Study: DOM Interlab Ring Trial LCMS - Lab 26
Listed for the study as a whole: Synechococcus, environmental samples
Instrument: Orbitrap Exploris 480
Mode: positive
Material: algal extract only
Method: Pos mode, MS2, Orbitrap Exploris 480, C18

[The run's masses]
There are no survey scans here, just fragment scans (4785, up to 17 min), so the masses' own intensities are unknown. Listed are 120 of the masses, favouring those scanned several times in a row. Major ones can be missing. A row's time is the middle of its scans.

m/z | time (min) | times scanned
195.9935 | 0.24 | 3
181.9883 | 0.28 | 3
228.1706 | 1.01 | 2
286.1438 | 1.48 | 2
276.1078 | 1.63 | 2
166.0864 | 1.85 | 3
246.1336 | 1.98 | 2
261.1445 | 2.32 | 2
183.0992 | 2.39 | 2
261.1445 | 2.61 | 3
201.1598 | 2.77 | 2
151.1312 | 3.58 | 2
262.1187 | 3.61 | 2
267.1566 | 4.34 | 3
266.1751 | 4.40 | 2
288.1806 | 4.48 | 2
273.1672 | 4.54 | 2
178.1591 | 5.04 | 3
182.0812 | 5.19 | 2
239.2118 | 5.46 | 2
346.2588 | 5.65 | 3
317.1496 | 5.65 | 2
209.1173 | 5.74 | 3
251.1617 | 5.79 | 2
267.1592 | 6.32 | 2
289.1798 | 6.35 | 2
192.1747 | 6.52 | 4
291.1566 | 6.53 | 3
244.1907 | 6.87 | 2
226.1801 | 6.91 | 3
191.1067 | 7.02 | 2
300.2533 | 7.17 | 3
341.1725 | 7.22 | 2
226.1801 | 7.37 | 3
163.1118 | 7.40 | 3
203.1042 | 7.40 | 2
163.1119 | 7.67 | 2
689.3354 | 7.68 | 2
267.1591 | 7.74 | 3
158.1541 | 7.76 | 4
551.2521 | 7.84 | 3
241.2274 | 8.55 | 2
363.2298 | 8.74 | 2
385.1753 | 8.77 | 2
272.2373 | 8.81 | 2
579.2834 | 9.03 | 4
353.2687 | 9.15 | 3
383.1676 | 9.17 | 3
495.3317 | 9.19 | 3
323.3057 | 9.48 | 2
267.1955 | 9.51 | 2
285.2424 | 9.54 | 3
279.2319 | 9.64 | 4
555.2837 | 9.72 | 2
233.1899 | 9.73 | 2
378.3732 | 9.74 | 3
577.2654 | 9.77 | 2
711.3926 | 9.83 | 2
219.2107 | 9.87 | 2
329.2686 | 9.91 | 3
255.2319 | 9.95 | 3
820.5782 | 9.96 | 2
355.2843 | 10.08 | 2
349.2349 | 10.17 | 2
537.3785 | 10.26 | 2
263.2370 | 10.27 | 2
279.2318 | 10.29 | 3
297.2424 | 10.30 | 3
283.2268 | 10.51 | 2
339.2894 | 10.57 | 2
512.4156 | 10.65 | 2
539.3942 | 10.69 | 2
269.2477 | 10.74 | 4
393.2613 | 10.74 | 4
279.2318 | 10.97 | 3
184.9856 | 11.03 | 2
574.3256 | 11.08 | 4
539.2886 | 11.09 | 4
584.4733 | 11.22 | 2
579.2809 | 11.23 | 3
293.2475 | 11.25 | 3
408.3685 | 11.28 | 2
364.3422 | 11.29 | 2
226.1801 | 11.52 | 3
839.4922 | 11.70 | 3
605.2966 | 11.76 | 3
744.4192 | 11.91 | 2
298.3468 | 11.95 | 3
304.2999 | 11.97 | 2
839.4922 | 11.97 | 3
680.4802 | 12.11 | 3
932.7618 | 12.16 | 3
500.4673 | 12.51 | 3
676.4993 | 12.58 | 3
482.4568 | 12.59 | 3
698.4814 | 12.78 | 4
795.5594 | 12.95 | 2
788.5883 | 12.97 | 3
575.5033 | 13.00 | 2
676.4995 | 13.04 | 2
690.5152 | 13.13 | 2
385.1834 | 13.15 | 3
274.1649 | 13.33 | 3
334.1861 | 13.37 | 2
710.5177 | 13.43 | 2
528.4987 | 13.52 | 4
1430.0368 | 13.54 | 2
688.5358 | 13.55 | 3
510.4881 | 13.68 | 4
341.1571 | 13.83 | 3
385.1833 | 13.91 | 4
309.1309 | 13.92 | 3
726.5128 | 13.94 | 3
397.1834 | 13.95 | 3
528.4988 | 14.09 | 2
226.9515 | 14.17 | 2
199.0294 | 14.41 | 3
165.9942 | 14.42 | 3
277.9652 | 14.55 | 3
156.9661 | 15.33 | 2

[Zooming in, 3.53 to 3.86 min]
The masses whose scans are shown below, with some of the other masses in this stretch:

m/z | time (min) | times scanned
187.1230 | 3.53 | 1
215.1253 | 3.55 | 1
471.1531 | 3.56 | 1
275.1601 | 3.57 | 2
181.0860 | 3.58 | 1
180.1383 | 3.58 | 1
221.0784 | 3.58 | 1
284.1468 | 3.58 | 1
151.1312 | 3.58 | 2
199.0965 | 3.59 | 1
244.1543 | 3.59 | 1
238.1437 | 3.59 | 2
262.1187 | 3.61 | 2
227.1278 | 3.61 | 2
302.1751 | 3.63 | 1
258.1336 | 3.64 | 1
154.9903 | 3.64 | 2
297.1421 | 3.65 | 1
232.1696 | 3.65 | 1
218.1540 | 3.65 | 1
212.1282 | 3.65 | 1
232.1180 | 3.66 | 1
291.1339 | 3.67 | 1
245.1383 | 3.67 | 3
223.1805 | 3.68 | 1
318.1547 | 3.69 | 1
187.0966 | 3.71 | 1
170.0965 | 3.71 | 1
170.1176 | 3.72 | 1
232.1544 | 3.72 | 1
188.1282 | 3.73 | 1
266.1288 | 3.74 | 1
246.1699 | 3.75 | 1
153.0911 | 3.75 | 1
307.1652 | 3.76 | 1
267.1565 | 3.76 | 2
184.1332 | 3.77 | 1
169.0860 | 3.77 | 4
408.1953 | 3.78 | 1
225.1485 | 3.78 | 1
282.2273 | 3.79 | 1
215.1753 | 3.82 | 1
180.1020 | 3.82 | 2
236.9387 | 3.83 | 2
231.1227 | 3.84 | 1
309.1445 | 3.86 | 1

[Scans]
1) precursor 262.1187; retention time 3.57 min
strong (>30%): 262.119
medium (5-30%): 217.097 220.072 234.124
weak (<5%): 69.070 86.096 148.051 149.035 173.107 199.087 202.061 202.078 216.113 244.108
Imazapyr, C13H15N3O3, [M+H]+, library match (level 2). SMILES CC(C)C1(C)N=C(c2ncccc2C(=O)O)NC1=O

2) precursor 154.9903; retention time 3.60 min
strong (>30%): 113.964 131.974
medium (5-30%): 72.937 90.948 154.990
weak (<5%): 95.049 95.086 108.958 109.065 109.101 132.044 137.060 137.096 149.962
Likely inorganic or metal-containing ion. (p = 0.80)

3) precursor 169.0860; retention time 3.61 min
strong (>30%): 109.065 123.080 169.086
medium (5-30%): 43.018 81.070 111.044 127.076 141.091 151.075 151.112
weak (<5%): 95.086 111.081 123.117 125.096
Peaks explained: 123.080 C8H11O+, 109.065 C7H9O+. Composition C9H13O3+; not identified further. (p = 1.00)

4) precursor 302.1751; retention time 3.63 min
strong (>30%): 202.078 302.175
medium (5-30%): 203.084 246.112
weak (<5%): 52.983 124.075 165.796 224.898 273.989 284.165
C18H24NO3+ fits the precursor's mass; [M+H]+ of C18H23NO3. Structure not assigned.

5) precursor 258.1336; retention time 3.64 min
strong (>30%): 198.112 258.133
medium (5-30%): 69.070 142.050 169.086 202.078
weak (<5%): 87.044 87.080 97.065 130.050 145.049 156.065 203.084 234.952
Composition C12H20NO5+; not identified further. (p = 0.99) Class: Carboxylic acids and derivatives.

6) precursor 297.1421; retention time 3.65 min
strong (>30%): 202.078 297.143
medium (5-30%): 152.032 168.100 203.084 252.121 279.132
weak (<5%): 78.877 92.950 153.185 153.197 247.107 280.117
Mass differences fit H2O to 279.132, CH3NO to 252.121, C5H7NO3 to 168.100. Ion C12H22N2NaO5+, likely [M+Na]+ of C12H22N2O5; structure open.

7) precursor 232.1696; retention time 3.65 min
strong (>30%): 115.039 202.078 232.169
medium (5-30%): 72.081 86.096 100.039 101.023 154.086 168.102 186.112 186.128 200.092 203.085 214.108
Best ion formula, uncertain: C15H22NO+. Some main peaks are unassigned, so the spectrum may be mixed.

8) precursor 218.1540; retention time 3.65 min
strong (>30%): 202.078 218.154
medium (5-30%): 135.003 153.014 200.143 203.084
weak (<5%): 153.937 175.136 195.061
Mass differences fit H2O to 200.143. Best ion formula, uncertain: C14H20NO+. Another ion of the same compound would help confirm this. Some main peaks are unassigned, so the spectrum may be mixed.

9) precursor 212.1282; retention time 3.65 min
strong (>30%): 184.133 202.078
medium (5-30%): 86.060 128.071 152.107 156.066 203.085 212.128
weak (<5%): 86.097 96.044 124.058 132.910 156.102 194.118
Mass differences fit CO to 184.133, C2H4O2 to 152.107. Best ion formula, uncertain: C11H18NO3+. Some main peaks are unassigned, so the spectrum may be mixed.

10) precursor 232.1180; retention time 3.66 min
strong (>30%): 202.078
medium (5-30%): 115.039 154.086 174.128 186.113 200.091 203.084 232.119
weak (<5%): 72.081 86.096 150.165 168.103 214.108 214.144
Mass differences fit CH2O2 to 186.113. Best ion formula, uncertain: C10H18NO5+. The call may need more than this one scan. Some main peaks are unassigned, so the spectrum may be mixed.

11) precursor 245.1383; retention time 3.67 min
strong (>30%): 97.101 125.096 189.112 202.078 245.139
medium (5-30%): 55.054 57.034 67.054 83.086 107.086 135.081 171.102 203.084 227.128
Peaks explained: 189.112 C9H17O4+, 125.096 C8H13O+, 97.101 C7H13+, 83.086 C6H11+. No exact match. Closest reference: Diethyl 2-methyl-3-oxosuccinate, CCOC(=O)C(=O)C(C)C(=O)OCC ([M+H]+ 203.0914), shifted by +42.0470 (+C3H6). 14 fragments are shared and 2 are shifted. Formula C12H20O5, [M+H]+. The scaffold is a hypothesis.

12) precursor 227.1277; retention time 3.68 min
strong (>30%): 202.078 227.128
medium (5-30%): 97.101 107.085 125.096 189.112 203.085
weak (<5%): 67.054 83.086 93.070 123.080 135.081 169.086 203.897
Fragment formulas: 189.112 C9H17O4+, 125.096 C8H13O+, 107.085 C8H11+, 97.101 C7H13+. Ion C12H19O4+, likely [M+H]+ of C12H18O4; structure open. (p = 0.83).
Structure candidates for C12H18O4 [M+H]+, most likely first: C#CCOC(=O)CCCCCCCC(=O)O (in silico) 0.10 | none of these 0.90

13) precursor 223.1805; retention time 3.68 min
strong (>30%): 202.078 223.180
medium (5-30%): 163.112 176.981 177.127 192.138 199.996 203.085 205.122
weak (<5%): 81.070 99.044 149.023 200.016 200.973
Mass differences fit CH5N to 192.138. Small ions: 163.112 C11H15O+.

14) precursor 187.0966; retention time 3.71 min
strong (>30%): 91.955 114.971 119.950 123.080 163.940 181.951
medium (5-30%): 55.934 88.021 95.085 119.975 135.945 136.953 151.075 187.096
Mass differences fit 2 H2O to 151.075, CH2O2 + H2O to 123.080. Best ion formula, uncertain: C9H15O4+. This scan alone may not settle the call. Some main peaks are unassigned, so the spectrum may be mixed.

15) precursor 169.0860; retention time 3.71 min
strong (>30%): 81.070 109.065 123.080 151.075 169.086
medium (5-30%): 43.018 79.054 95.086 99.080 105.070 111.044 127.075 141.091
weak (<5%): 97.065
Ion C9H13O3+, likely [M+H]+ of C9H12O3; structure open. (p = 0.82).
Structure candidates for C9H12O3 [M+H]+, most likely first: 3-methyl-2-(3-oxobutyl)-2H-furan-5-one, CC(=O)CCC1OC(=O)C=C1C 0.27 | 3,5-dimethyl-5-(2-oxopropyl)furan-2-one, CC(=O)CC1(C)C=C(C)C(=O)O1 0.14 | CC(=O)CCC1=C(C)COC1=O (in silico) 0.05 | none of these 0.54

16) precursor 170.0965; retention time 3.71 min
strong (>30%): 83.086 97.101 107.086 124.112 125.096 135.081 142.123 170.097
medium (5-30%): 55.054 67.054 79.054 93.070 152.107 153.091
Best ion formula, uncertain: C12H12N+. The call may need more than this one scan.

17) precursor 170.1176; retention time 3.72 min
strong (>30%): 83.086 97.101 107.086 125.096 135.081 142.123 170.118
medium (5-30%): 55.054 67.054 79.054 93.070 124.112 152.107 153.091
Fragments: 142.123 C8H16NO+, 125.096 C8H13O+, 107.086 C8H11+, 97.101 C7H13+. Composition C9H16NO2+; not identified further. (p = 1.00)

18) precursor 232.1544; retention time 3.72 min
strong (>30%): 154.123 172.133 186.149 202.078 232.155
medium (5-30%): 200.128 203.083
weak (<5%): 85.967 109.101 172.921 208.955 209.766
Mass differences fit CH4O to 200.128, CH2O2 to 186.149, C2H4O2 to 172.133. Composition C11H22NO4+; not identified further. (p = 0.99)

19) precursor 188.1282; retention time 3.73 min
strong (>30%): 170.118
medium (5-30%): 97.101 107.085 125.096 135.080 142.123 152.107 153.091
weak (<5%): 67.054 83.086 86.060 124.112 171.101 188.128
Ion C9H18NO3+, likely [M+H]+ of C9H17NO3; structure open. (p = 0.98).
Structure candidates for C9H17NO3 [M+H]+, most likely first: 9-amino-9-oxononanoic acid, NC(=O)CCCCCCCC(=O)O 0.52 | 8-amino-7-oxononanoic acid, CC(N)C(=O)CCCCCC(=O)O 0.07 | 8-amino-2-methyl-8-oxooctanoic acid, CC(CCCCCC(N)=O)C(=O)O 0.05 | none of these 0.36

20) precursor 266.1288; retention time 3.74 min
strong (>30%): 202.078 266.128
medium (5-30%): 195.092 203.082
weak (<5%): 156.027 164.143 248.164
Ion C16H16N3O+, likely [M+H]+ of C16H15N3O; structure open.

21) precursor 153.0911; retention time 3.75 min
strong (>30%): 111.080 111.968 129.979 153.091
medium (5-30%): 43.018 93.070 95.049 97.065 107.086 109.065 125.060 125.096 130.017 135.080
Mass differences fit H2O to 135.080, C2H2O to 111.080, CH2O2 to 107.086, C2H4O2 to 93.070. Composition C9H13O2+; not identified further. May be an in-source fragment. (p = 0.94)

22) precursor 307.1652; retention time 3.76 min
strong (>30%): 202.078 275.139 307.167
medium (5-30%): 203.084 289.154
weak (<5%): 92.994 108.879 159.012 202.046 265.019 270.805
Mass differences fit H2O to 289.154, CH4O to 275.139. Best ion formula, uncertain: C16H23N2O4+. Another ion of the same compound would help confirm this. Some main peaks are unassigned, so the spectrum may be mixed.

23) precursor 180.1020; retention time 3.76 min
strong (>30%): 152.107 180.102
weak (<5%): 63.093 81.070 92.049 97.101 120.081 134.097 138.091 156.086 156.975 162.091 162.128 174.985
[M+H]+ of C10H13NO2: fusaric acid, CCCCc1ccc(C(=O)O)nc1. (p = 0.96).
Structure candidates for C10H13NO2 [M+H]+, most likely first: fusaric acid, CCCCc1ccc(C(=O)O)nc1 0.96 | none of these 0.04

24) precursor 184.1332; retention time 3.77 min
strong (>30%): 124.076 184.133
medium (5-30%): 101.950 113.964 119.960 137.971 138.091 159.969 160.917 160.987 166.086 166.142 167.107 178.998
Mass differences fit NH3 to 167.107, C2H6O to 138.091. Composition C10H18NO2+; not identified further.

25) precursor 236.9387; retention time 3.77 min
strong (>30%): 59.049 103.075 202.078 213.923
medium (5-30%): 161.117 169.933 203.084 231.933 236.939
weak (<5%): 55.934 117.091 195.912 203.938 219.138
Likely inorganic or metal-containing ion. (p = 0.80)

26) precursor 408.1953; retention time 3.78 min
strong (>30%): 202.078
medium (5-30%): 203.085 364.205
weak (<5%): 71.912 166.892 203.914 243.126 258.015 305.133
Mass differences fit CO2 to 364.205. Tentative formulas, best first: C28H26NO2+, score 0.46.

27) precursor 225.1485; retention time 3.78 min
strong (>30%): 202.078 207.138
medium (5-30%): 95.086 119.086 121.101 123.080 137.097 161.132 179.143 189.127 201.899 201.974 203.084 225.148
Mass differences fit H2O to 207.138, 2 H2O to 189.127, CH2O2 to 179.143, CH2O2 + H2O to 161.132. Ion C13H21O3+, likely [M+H]+ of C13H20O3; structure open.

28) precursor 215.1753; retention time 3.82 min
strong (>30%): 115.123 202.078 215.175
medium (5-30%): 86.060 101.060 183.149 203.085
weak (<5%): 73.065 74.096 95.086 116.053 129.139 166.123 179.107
Mass differences fit CH4O to 183.149. Best ion formula, uncertain: C11H23N2O2+. The call may need more than this one scan. (p = 0.80)

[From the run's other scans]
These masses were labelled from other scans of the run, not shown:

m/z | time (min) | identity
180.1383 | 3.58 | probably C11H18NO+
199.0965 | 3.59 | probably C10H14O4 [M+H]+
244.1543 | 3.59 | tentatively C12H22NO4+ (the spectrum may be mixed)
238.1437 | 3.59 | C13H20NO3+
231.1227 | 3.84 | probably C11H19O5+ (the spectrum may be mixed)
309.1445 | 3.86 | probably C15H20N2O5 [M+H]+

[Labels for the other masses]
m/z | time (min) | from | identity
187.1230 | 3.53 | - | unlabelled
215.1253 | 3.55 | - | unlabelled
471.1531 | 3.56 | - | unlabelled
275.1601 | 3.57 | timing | probably [M+H]+ of the molecule that gives 297.1421 (C12H22N2O5)
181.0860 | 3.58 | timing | probably [M+H-H2O]+ of the molecule that gives 199.0965 (C10H14O4)
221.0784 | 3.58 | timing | probably [M+Na]+ of the molecule that gives 199.0965 (C10H14O4)
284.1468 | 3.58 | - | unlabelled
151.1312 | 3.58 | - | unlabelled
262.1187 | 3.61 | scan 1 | putatively Imazapyr, C13H15N3O3 [M+H]+
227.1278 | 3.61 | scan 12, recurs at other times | probably C12H18O4 [M+H]+ (perhaps background, or a peak's tail)
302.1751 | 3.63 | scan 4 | probably C18H23NO3 [M+H]+
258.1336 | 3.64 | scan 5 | C12H20NO5+
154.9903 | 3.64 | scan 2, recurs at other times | probably an inorganic or metal-containing ion (perhaps background, or a peak's tail)
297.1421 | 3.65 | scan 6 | probably C12H22N2O5 [M+Na]+
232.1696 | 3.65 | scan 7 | tentatively C15H22NO+ (the spectrum may be mixed)
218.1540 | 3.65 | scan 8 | tentatively C14H20NO+ (the spectrum may be mixed)
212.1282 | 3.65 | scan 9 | tentatively C11H18NO3+ (the spectrum may be mixed)
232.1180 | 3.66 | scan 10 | tentatively C10H18NO5+ (the spectrum may be mixed)
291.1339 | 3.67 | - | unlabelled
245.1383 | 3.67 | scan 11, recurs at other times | probably C12H20O5 [M+H]+ (perhaps background, or a peak's tail)
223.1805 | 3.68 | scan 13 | unlabelled
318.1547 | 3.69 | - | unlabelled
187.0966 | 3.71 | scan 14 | tentatively C9H15O4+ (the spectrum may be mixed)
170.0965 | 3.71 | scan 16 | tentatively C12H12N+
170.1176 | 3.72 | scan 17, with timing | probably [M+H-H2O]+ of the molecule that gives 188.1282 (C9H17NO3)
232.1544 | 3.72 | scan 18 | C11H22NO4+
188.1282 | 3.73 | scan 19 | probably C9H17NO3 [M+H]+
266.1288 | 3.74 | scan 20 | probably C16H15N3O [M+H]+
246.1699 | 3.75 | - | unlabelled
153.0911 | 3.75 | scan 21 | C9H13O2+
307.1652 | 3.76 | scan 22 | tentatively C16H23N2O4+ (the spectrum may be mixed)
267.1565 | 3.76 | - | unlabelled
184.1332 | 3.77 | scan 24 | probably C10H18NO2+
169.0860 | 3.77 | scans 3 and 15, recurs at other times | probably C9H12O3 [M+H]+ (perhaps background, or a peak's tail)
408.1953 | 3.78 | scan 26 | unlabelled
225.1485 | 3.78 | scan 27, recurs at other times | probably C13H20O3 [M+H]+ (perhaps background, or a peak's tail)
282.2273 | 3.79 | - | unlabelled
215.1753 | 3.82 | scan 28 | tentatively C11H23N2O2+
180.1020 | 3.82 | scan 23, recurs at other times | fusaric acid, C10H13NO2 [M+H]+ (perhaps background, or a peak's tail)
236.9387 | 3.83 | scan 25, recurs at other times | probably an inorganic or metal-containing ion (perhaps background, or a peak's tail)

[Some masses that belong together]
- At 3.59 min, 3 masses probably come from one molecule, C10H14O4: 199.0965 [M+H]+, 221.0784 [M+Na]+ and 181.0860 [M+H-H2O]+.
- At 3.65 min, 2 masses probably come from one molecule, C12H22N2O5: 297.1421 [M+Na]+ and 275.1601 [M+H]+.
- At 3.73 min, 2 masses probably come from one molecule, C9H17NO3: 188.1282 [M+H]+ and 170.1176 [M+H-H2O]+.